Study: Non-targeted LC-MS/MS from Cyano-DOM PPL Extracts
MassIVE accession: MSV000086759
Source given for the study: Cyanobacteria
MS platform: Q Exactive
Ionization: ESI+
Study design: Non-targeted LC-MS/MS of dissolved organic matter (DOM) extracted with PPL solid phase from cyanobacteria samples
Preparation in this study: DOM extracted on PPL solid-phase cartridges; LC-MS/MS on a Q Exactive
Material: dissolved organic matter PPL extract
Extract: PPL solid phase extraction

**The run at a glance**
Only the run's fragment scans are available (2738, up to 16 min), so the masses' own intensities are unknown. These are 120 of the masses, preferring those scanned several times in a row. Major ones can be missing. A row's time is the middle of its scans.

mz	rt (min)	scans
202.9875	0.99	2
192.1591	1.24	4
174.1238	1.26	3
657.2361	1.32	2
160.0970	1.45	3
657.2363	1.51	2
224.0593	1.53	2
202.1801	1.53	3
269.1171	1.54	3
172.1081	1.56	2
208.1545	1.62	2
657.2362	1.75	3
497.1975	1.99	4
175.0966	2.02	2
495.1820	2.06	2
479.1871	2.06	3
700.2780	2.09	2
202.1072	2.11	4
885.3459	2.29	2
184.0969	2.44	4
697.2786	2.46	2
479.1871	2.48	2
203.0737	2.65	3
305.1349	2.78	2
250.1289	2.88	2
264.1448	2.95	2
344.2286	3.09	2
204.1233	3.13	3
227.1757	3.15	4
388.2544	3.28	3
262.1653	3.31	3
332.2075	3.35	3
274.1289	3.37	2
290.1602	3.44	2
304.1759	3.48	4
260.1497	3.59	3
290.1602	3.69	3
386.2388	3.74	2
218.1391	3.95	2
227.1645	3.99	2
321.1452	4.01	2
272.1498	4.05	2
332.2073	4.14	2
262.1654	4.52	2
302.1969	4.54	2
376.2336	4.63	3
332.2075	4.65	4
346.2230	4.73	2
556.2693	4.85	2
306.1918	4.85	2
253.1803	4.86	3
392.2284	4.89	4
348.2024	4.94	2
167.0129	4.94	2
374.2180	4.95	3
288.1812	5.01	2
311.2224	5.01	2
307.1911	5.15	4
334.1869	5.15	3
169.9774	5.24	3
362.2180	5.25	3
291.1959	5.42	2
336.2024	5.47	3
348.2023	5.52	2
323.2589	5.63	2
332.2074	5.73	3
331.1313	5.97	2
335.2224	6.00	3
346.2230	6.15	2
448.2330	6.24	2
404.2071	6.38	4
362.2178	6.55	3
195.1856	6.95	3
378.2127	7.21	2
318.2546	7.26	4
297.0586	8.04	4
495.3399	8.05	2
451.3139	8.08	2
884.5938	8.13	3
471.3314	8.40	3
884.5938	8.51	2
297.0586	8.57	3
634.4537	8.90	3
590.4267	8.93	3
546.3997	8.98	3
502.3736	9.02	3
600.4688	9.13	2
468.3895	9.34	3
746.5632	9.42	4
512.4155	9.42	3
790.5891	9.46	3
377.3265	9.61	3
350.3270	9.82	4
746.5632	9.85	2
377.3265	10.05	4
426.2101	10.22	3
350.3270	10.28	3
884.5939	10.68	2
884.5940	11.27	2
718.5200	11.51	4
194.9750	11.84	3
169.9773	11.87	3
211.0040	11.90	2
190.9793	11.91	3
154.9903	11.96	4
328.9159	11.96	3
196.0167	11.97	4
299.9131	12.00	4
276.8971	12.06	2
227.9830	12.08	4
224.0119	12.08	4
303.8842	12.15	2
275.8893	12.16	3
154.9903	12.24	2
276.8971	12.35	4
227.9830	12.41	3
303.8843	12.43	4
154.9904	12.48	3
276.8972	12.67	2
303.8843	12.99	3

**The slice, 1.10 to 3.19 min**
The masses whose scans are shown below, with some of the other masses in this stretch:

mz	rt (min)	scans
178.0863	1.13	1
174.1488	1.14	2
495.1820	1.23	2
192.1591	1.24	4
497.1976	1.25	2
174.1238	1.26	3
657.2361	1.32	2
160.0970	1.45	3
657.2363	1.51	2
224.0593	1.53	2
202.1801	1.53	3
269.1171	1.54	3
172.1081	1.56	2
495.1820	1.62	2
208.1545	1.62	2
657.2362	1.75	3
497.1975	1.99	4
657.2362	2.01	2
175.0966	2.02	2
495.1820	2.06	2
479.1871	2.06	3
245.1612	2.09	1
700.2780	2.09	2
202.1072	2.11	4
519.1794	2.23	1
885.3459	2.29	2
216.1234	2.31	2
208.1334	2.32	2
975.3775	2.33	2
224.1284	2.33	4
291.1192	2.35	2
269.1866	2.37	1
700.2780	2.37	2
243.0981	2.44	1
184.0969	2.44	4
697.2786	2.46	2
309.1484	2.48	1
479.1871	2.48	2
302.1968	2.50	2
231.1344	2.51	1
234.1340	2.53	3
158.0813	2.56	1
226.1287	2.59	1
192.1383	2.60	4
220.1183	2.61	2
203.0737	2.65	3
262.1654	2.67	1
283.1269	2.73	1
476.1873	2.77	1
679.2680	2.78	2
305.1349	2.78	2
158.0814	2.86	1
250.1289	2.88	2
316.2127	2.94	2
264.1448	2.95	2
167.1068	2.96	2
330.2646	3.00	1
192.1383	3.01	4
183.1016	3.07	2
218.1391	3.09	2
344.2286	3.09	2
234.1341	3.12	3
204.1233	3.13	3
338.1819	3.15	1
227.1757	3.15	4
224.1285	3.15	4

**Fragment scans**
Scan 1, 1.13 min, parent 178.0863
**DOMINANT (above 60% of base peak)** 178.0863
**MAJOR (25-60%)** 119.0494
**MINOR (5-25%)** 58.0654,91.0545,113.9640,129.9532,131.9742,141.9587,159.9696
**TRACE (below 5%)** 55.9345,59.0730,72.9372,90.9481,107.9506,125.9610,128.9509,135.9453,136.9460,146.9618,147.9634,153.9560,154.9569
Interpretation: Composition C10H12NO2+; not identified further.
Annotated peaks: 58.0654 = C3H8N+; 91.0545 = C7H7+ (C3H5NO2 lost); 119.0494 = C8H7O+ (C2H5NO lost); 178.0863 = C10H12NO2+ (precursor)

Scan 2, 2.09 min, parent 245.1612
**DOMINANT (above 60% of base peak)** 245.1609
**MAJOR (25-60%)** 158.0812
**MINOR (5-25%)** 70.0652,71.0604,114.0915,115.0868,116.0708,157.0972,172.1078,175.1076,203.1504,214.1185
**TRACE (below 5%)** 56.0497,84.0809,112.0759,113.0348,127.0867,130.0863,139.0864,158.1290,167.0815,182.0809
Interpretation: C10H21N4O3+; most likely C10H20N4O3 as [M+H]+. No structure assigned.
Possible structures for C10H20N4O3 [M+H]+ (probability): CN=C(NC)NCCCC(NC(C)=O)C(=O)O (in silico) 23%; none of these 77%
Annotated peaks: 56.0497 = C3H6N+; 70.0652 = C4H8N+; 71.0604 = C3H7N2+; 84.0809 = C5H10N+; 112.0759 = C6H10NO+; 113.0348 = C4H5N2O2+; 114.0915 = C6H12NO+; 115.0868 = C5H11N2O+; 116.0708 = C5H10NO2+; 127.0867 = C6H11N2O+; 130.0863 = C6H12NO2+; 139.0864 = C7H11N2O+; 157.0972 = C7H13N2O2+ (C3H8N2O lost); 158.0812 = C7H12NO3+ (C3H9N3 lost); 158.1290 = C7H16N3O+ (C3H5NO2 lost); 167.0815 = C8H11N2O2+; 172.1078 = C7H14N3O2+ (C3H7NO lost); 175.1076 = C7H15N2O3+ (C3H6N2 lost); 203.1504 = C8H19N4O2+ (C2H2O lost); 214.1185 = C9H16N3O3+ (CH5N lost); 245.1609 = C10H21N4O3+ (precursor)

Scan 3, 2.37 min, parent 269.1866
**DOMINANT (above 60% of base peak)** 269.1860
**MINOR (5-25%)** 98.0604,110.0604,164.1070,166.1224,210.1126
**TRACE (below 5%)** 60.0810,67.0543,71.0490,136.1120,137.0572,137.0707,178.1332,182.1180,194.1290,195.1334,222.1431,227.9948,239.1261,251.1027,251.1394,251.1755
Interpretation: Composition C14H25N2O3+; not identified further.
Annotated peaks: 60.0810 = C3H10N+; 71.0490 = C4H7O+; 98.0604 = C5H8NO+; 110.0604 = C6H8NO+; 136.1120 = C9H14N+; 137.0707 = C7H9N2O+; 164.1070 = C10H14NO+; 166.1224 = C10H16NO+; 182.1180 = C10H16NO2+ (C4H9NO lost); 210.1126 = C11H16NO3+ (C3H9N lost); 251.1755 = C14H23N2O2+ (H2O lost); 269.1860 = C14H25N2O3+ (precursor)

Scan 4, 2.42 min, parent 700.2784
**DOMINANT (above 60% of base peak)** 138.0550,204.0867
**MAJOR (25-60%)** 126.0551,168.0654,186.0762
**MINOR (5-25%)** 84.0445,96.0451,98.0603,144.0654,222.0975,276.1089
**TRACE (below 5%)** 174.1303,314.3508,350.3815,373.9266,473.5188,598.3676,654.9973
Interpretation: C27H46N3O18+; most likely C27H45N3O18 as [M+H]+. No structure assigned.
Possible structures for C27H45N3O18 [M+H]+ (probability): CC(=O)NC1C(O)OC(CO)C(OC2OC(CO)C(OC3OC(CO)C(O)C(O)C3NC(C)=O)C(OC(C)C(=O)O)C2NC(C)=O)C1O 47%; none of these 53%
Annotated peaks: 84.0445 = C4H6NO+; 96.0451 = C5H6NO+; 98.0603 = C5H8NO+; 126.0551 = C6H8NO2+; 138.0550 = C7H8NO2+; 144.0654 = C6H10NO3+; 168.0654 = C8H10NO3+; 186.0762 = C8H12NO4+; 204.0867 = C8H14NO5+; 222.0975 = C8H16NO6+; 276.1089 = C11H18NO7+

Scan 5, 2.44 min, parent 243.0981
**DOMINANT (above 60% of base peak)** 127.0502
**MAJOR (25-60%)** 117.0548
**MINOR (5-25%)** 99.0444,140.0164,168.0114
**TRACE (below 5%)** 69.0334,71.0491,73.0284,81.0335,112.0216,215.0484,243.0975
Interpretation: C10H15N2O5+; most likely C10H14N2O5 as [M+H]+. No structure assigned.
Possible structures for C10H14N2O5 [M+H]+ (probability): Thymidine, Cc1cn(C2CC(O)C(CO)O2)c(=O)[nH]c1=O 15%; CC=C1C(=O)NC(=O)N1C1CC(O)C(CO)O1 3%; none of these 82%
Annotated peaks: 69.0334 = C4H5O+; 81.0335 = C5H5O+; 99.0444 = C5H7O2+; 117.0548 = C5H9O3+; 127.0502 = C5H7N2O2+; 243.0975 = C10H15N2O5+ (precursor)

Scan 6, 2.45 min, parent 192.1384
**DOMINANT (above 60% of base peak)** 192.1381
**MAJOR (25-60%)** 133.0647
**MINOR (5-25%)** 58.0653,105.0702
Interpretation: Composition C12H18NO+; not identified further.
Annotated peaks: 58.0653 = C3H8N+; 105.0702 = C8H9+ (C4H9NO lost); 133.0647 = C9H9O+ (C3H9N lost); 192.1381 = C12H18NO+ (precursor)

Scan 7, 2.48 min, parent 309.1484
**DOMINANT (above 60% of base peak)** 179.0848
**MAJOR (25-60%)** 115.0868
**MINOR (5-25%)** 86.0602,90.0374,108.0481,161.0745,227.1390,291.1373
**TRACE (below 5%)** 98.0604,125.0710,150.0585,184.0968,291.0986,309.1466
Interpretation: C12H25N2O5S+; most likely C12H24N2O5S as [M+H]+. No structure assigned.
Annotated peaks: 86.0602 = C4H8NO+; 90.0374 = C3H8NS+; 98.0604 = C5H8NO+; 108.0481 = C3H10NOS+; 115.0868 = C5H11N2O+; 161.0745 = C6H13N2OS+; 179.0848 = C6H15N2O2S+; 184.0968 = C9H14NO3+; 227.1390 = C11H19N2O3+; 291.1373 = C12H23N2O4S+ (H2O lost); 309.1466 = C12H25N2O5S+ (precursor)

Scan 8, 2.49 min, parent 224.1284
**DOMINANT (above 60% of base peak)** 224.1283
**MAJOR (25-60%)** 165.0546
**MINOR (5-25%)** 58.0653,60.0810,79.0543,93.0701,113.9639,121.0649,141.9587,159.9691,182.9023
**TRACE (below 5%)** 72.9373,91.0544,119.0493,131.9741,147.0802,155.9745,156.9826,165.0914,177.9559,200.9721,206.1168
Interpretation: Composition C12H18NO3+; not identified further.
Annotated peaks: 58.0653 = C3H8N+; 60.0810 = C3H10N+; 79.0543 = C6H7+; 91.0544 = C7H7+; 93.0701 = C7H9+; 119.0493 = C8H7O+; 121.0649 = C8H9O+; 165.0546 = C9H9O3+ (C3H9N lost); 224.1283 = C12H18NO3+ (precursor)

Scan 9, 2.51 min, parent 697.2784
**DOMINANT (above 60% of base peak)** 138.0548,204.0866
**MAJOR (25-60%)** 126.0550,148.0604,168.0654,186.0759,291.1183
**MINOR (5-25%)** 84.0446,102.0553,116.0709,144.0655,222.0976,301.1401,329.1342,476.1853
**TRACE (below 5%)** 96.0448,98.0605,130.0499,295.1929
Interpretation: C27H45N4O17+; most likely C27H44N4O17 as [M+H]+. No structure assigned.
Possible structures for C27H44N4O17 [M+H]+ (probability): (NAG)(NAM)-Ae, CC(=O)NC1C(OC2C(CO)OC(O)C(NC(C)=O)C2OC(C)C(=O)NC(C)C(=O)NC(CCC(=O)O)C(=O)O)OC(CO)C(O)C1O 36%; none of these 64%
Annotated peaks: 84.0446 = C4H6NO+; 98.0605 = C5H8NO+; 102.0553 = C4H8NO2+; 116.0709 = C5H10NO2+; 126.0550 = C6H8NO2+; 130.0499 = C5H8NO3+; 138.0548 = C7H8NO2+; 144.0655 = C6H10NO3+; 148.0604 = C5H10NO4+; 168.0654 = C8H10NO3+; 186.0759 = C8H12NO4+; 204.0866 = C8H14NO5+; 222.0976 = C8H16NO6+; 301.1401 = C13H21N2O6+

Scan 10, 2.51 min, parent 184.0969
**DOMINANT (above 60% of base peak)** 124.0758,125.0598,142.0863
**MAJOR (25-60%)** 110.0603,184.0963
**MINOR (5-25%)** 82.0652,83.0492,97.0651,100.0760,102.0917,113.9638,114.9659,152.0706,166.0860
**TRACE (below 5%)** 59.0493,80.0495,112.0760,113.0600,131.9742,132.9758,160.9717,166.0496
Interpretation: Composition C9H14NO3+; not identified further.
Annotated peaks: 82.0652 = C5H8N+; 83.0492 = C5H7O+; 97.0651 = C6H9O+ (C3H5NO2 lost); 100.0760 = C5H10NO+ (C4H4O2 lost); 102.0917 = C5H12NO+ (C4H2O2 lost); 110.0603 = C6H8NO+ (C3H6O2 lost); 112.0760 = C6H10NO+ (C3H4O2 lost); 124.0758 = C7H10NO+ (C2H4O2 lost); 125.0598 = C7H9O2+ (C2H5NO lost); 142.0863 = C7H12NO2+ (C2H2O lost); 152.0706 = C8H10NO2+ (CH4O lost); 166.0860 = C9H12NO2+ (H2O lost); 184.0963 = C9H14NO3+ (precursor)

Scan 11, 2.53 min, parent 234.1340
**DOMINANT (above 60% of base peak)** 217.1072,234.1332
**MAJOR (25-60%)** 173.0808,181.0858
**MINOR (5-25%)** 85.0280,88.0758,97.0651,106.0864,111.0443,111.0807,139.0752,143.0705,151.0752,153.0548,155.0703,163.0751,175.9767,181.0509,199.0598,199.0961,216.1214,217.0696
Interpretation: C10H20NO5+; most likely C10H16O5 as [M+NH4]+. No structure assigned.
Annotated peaks: 85.0280 = C4H5O2+; 97.0651 = C6H9O+; 111.0443 = C6H7O2+; 111.0807 = C7H11O+; 139.0752 = C8H11O2+; 143.0705 = C7H11O3+ (C3H9NO2 lost); 151.0752 = C9H11O2+; 153.0548 = C8H9O3+; 155.0703 = C8H11O3+; 163.0751 = C10H11O2+; 173.0808 = C8H13O4+ (C2H7NO lost); 181.0858 = C10H13O3+ (2 H2O + NH3 lost); 199.0961 = C10H15O4+ (H2O + NH3 lost); 217.1072 = C10H17O5+ (NH3 lost); 234.1332 = C10H20NO5+ (precursor)

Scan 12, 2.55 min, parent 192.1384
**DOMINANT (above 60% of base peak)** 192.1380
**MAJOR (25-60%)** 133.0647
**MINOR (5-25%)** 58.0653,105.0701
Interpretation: Composition C12H18NO+; not identified further.
Annotated peaks: 58.0653 = C3H8N+; 105.0701 = C8H9+ (C4H9NO lost); 133.0647 = C9H9O+ (C3H9N lost); 192.1380 = C12H18NO+ (precursor)

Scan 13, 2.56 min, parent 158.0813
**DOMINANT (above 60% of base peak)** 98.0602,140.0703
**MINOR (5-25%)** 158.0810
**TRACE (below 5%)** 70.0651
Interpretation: C7H12NO3+; most likely C7H11NO3 as [M+H]+. No structure assigned.
Possible structures for C7H11NO3 [M+H]+ (probability): (1-methyl-5-oxopyrrolidin-2-yl) acetate, CC(=O)OC1CCC(=O)N1C 37%; 2-oxo-1-pyrrolidinepropionate, O=C(O)CCN1CCCC1=O 11%; none of these 52%
Annotated peaks: 98.0602 = C5H8NO+ (C2H4O2 lost); 140.0703 = C7H10NO2+ (H2O lost); 158.0810 = C7H12NO3+ (precursor)

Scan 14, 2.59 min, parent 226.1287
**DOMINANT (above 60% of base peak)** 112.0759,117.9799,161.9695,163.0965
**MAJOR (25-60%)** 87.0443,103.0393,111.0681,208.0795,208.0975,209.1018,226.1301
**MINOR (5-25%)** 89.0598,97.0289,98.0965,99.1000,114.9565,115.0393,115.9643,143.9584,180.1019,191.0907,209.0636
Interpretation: Composition C8H20NO6+; not identified further.
Annotated peaks: 87.0443 = C4H7O2+; 89.0598 = C4H9O2+; 97.0289 = C5H5O2+; 103.0393 = C4H7O3+; 115.0393 = C5H7O3+; 163.0965 = C7H15O4+ (CH5NO2 lost); 191.0907 = C8H15O5+ (H2O + NH3 lost); 209.1018 = C8H17O6+ (NH3 lost); 226.1301 = C8H20NO6+ (precursor)

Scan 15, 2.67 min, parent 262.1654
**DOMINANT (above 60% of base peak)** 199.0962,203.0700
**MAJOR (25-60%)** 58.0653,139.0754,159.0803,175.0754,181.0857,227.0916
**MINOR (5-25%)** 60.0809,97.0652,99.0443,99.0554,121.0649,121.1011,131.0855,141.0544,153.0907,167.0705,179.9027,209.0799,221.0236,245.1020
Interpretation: Ion formula probably C12H24NO5+. A better scan would help confirm this.
Annotated peaks: 97.0652 = C6H9O+; 99.0443 = C5H7O2+; 121.0649 = C8H9O+; 121.1011 = C9H13+; 131.0855 = C10H11+; 139.0754 = C8H11O2+; 141.0544 = C7H9O3+; 153.0907 = C9H13O2+; 159.0803 = C11H11O+; 167.0705 = C9H11O3+; 181.0857 = C10H13O3+; 199.0962 = C10H15O4+

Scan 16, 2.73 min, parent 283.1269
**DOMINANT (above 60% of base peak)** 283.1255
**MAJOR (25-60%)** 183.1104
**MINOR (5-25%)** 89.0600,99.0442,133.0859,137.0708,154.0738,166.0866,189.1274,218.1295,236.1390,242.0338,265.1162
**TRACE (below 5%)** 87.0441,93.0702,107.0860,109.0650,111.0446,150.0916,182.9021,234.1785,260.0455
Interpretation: C11H20N2NaO5+; most likely C11H20N2O5 as [M+Na]+. No structure assigned. Another ion of the same compound would help confirm this.
Annotated peaks: 87.0441 = C4H7O2+; 89.0600 = C4H9O2+; 93.0702 = C7H9+; 99.0442 = C5H7O2+; 107.0860 = C8H11+; 109.0650 = C7H9O+; 111.0446 = C6H7O2+; 133.0859 = C6H13O3+; 137.0708 = C7H9N2O+; 150.0916 = C9H12NO+; 154.0738 = C7H10N2O2+•; 166.0866 = C9H12NO2+; 183.1104 = C7H16N2NaO2+; 265.1162 = C11H18N2NaO4+ (H2O lost); 283.1255 = C11H20N2NaO5+ (precursor)

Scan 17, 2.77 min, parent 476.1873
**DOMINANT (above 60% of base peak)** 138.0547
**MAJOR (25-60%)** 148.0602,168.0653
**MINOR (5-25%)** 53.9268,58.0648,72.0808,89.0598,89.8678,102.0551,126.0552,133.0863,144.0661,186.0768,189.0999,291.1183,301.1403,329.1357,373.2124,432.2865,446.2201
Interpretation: Level 3: C19H29N3O11 | [M+H]+ | (anNAM)-Ae or isomer | C(C)(=O)NC1C2OCC(O2)C(O)C1OC(C)C(=O)NC(C)C(=O)NC(CCC(=O)O)C(=O)O.
Annotated peaks: 102.0551 = C4H8NO2+; 126.0552 = C6H8NO2+; 138.0547 = C7H8NO2+; 144.0661 = C6H10NO3+; 148.0602 = C5H10NO4+; 168.0653 = C8H10NO3+; 186.0768 = C8H12NO4+; 301.1403 = C13H21N2O6+; 329.1357 = C14H21N2O7+

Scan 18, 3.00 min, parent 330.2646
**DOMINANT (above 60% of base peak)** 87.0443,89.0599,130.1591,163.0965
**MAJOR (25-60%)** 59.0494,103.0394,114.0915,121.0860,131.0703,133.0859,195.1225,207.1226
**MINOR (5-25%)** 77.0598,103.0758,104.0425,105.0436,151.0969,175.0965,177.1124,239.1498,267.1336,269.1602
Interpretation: Ion formula probably C18H36NO4+.
Annotated peaks: 59.0494 = C3H7O+; 77.0598 = C3H9O2+; 87.0443 = C4H7O2+; 103.0394 = C4H7O3+; 103.0758 = C5H11O2+; 114.0915 = C6H12NO+; 121.0860 = C5H13O3+; 130.1591 = C8H20N+; 131.0703 = C6H11O3+; 151.0969 = C6H15O4+; 163.0965 = C7H15O4+; 175.0965 = C8H15O4+

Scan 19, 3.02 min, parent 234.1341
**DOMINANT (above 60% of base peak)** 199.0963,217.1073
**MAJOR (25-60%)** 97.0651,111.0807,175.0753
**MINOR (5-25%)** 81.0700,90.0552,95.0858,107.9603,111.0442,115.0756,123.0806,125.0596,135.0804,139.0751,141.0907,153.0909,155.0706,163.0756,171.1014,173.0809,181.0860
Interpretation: C10H20NO5+; most likely C10H16O5 as [M+NH4]+. No structure assigned.
Annotated peaks: 81.0700 = C6H9+; 95.0858 = C7H11+; 97.0651 = C6H9O+; 111.0442 = C6H7O2+; 111.0807 = C7H11O+; 115.0756 = C6H11O2+; 123.0806 = C8H11O+; 125.0596 = C7H9O2+; 135.0804 = C9H11O+; 139.0751 = C8H11O2+; 141.0907 = C8H13O2+ (C2H7NO3 lost); 153.0909 = C9H13O2+; 155.0706 = C8H11O3+; 163.0756 = C10H11O2+; 171.1014 = C9H15O3+ (CH5NO2 lost); 173.0809 = C8H13O4+ (C2H7NO lost); 181.0860 = C10H13O3+ (2 H2O + NH3 lost); 199.0963 = C10H15O4+ (H2O + NH3 lost); 217.1073 = C10H17O5+ (NH3 lost)

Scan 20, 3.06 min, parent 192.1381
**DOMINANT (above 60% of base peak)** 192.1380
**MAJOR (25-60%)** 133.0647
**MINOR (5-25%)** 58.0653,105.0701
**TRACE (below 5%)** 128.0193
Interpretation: Composition C12H18NO+; not identified further.
Annotated peaks: 58.0653 = C3H8N+; 105.0701 = C8H9+ (C4H9NO lost); 133.0647 = C9H9O+ (C3H9N lost); 192.1380 = C12H18NO+ (precursor)

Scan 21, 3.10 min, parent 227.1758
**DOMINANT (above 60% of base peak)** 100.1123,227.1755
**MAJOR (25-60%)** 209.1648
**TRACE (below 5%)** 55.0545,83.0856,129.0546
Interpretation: Composition C12H23N2O2+; not identified further.
Annotated peaks: 83.0856 = C6H11+; 100.1123 = C6H14N+; 209.1648 = C12H21N2O+ (H2O lost); 227.1755 = C12H23N2O2+ (precursor)

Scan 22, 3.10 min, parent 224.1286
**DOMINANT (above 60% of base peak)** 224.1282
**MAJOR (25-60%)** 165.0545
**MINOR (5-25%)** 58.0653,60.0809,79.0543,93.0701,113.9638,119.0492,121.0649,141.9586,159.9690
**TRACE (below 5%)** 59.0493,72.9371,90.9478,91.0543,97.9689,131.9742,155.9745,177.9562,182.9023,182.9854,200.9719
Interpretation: Composition C12H18NO3+; not identified further.
Annotated peaks: 58.0653 = C3H8N+; 59.0493 = C3H7O+; 60.0809 = C3H10N+; 79.0543 = C6H7+; 91.0543 = C7H7+; 93.0701 = C7H9+; 119.0492 = C8H7O+; 121.0649 = C8H9O+; 165.0545 = C9H9O3+ (C3H9N lost); 224.1282 = C12H18NO3+ (precursor)

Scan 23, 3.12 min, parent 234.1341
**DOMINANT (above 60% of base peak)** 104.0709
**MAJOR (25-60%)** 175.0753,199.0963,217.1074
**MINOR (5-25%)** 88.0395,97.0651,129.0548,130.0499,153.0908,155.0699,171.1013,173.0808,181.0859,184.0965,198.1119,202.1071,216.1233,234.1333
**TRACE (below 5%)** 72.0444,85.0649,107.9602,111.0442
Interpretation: Composition C10H20NO5+; not identified further.
Annotated peaks: 72.0444 = C3H6NO+; 85.0649 = C5H9O+; 88.0395 = C3H6NO2+; 97.0651 = C6H9O+; 104.0709 = C4H10NO2+; 111.0442 = C6H7O2+; 129.0548 = C6H9O3+; 130.0499 = C5H8NO3+; 153.0908 = C9H13O2+; 155.0699 = C8H11O3+; 171.1013 = C9H15O3+ (CH5NO2 lost); 173.0808 = C8H13O4+ (C2H7NO lost); 181.0859 = C10H13O3+ (2 H2O + NH3 lost); 184.0965 = C9H14NO3+; 198.1119 = C10H16NO3+ (2 H2O lost); 199.0963 = C10H15O4+ (H2O + NH3 lost); 202.1071 = C9H16NO4+ (CH4O lost); 216.1233 = C10H18NO4+ (H2O lost); 217.1074 = C10H17O5+ (NH3 lost); 234.1333 = C10H20NO5+ (precursor)

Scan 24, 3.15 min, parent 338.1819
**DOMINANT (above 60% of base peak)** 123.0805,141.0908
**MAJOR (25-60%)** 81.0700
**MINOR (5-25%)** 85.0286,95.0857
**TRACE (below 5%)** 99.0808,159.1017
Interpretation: C14H28NO8+; most likely C14H24O8 as [M+NH4]+. No structure assigned.
Annotated peaks: 81.0700 = C6H9+; 85.0286 = C4H5O2+; 95.0857 = C7H11+; 123.0805 = C8H11O+; 141.0908 = C8H13O2+

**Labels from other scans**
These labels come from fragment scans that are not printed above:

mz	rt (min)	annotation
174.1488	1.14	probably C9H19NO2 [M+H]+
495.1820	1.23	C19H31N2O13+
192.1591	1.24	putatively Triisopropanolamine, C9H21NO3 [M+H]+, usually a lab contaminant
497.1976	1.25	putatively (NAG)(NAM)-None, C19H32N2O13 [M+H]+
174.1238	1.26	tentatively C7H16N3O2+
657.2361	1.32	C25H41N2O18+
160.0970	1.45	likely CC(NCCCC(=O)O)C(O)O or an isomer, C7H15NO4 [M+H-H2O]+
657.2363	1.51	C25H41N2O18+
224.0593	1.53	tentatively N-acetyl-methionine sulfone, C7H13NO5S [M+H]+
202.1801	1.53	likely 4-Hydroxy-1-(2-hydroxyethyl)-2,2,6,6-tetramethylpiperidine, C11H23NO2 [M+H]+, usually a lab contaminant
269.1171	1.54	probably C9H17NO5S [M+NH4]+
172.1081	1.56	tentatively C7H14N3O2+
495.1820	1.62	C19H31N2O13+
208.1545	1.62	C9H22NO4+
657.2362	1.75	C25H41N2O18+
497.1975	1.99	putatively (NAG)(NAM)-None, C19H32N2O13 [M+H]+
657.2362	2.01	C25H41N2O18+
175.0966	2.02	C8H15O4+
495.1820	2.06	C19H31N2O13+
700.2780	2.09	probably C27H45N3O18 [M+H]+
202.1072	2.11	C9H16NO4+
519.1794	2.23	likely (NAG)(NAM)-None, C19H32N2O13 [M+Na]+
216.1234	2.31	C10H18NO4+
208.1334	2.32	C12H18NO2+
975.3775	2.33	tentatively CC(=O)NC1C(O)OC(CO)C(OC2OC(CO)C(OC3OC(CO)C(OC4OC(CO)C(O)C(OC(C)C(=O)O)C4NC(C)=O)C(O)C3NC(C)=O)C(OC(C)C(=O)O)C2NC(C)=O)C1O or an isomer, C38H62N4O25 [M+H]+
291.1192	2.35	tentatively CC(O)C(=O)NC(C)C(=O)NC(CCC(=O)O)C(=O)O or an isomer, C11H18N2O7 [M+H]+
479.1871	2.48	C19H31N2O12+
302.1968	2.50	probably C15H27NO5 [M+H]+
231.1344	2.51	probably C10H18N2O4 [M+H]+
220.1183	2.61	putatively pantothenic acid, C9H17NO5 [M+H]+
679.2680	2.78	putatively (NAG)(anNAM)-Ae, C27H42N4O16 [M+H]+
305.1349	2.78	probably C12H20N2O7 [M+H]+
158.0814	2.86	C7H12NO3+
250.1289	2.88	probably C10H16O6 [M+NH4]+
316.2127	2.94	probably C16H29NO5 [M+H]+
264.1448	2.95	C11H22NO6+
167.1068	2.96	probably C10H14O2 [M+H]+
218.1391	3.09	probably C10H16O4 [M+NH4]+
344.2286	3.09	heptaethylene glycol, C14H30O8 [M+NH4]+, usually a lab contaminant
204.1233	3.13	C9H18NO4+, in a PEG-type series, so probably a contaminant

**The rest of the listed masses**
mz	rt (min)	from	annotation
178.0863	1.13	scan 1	C10H12NO2+
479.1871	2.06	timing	probably [M+H-H2O]+ of the molecule that gives 497.1975 (putatively (NAG)(NAM)-None)
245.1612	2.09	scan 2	probably C10H20N4O3 [M+H]+
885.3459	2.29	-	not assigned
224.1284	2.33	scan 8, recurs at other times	C12H18NO3+ (perhaps background, or a peak's tail)
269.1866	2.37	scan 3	C14H25N2O3+
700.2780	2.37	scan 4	probably C27H45N3O18 [M+H]+
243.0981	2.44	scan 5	probably C10H14N2O5 [M+H]+
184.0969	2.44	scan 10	C9H14NO3+
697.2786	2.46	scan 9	probably C27H44N4O17 [M+H]+
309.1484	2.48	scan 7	probably C12H24N2O5S [M+H]+
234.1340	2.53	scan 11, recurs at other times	probably C10H16O5 [M+NH4]+ (perhaps background, or a peak's tail)
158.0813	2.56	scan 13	probably C7H11NO3 [M+H]+
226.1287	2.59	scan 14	C8H20NO6+
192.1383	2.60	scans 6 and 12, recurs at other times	C12H18NO+ (perhaps background, or a peak's tail)
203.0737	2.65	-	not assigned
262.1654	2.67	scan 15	tentatively C12H24NO5+
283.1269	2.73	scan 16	probably C11H20N2O5 [M+Na]+
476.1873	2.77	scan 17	tentatively (anNAM)-Ae or an isomer, C19H29N3O11 [M+H]+
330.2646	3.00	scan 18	tentatively C18H36NO4+
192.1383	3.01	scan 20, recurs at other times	C12H18NO+ (perhaps background, or a peak's tail)
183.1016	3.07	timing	probably [M+H-H2O]+ of the molecule that gives 218.1391 (C10H16O4)
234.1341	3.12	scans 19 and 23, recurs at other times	probably C10H16O5 [M+NH4]+ (perhaps background, or a peak's tail)
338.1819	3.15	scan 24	probably C14H24O8 [M+NH4]+
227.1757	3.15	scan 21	C12H23N2O2+
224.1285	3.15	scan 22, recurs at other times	C12H18NO3+ (perhaps background, or a peak's tail)

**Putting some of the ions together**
- At 1.99 min, 2 masses probably come from one molecule, putatively (NAG)(NAM)-None (C19H32N2O13): 497.1975 [M+H]+ and 479.1871 [M+H-H2O]+.
- At 3.09 min, 2 masses probably come from one molecule, C10H16O4: 218.1391 [M+NH4]+ and 183.1016 [M+H-H2O]+.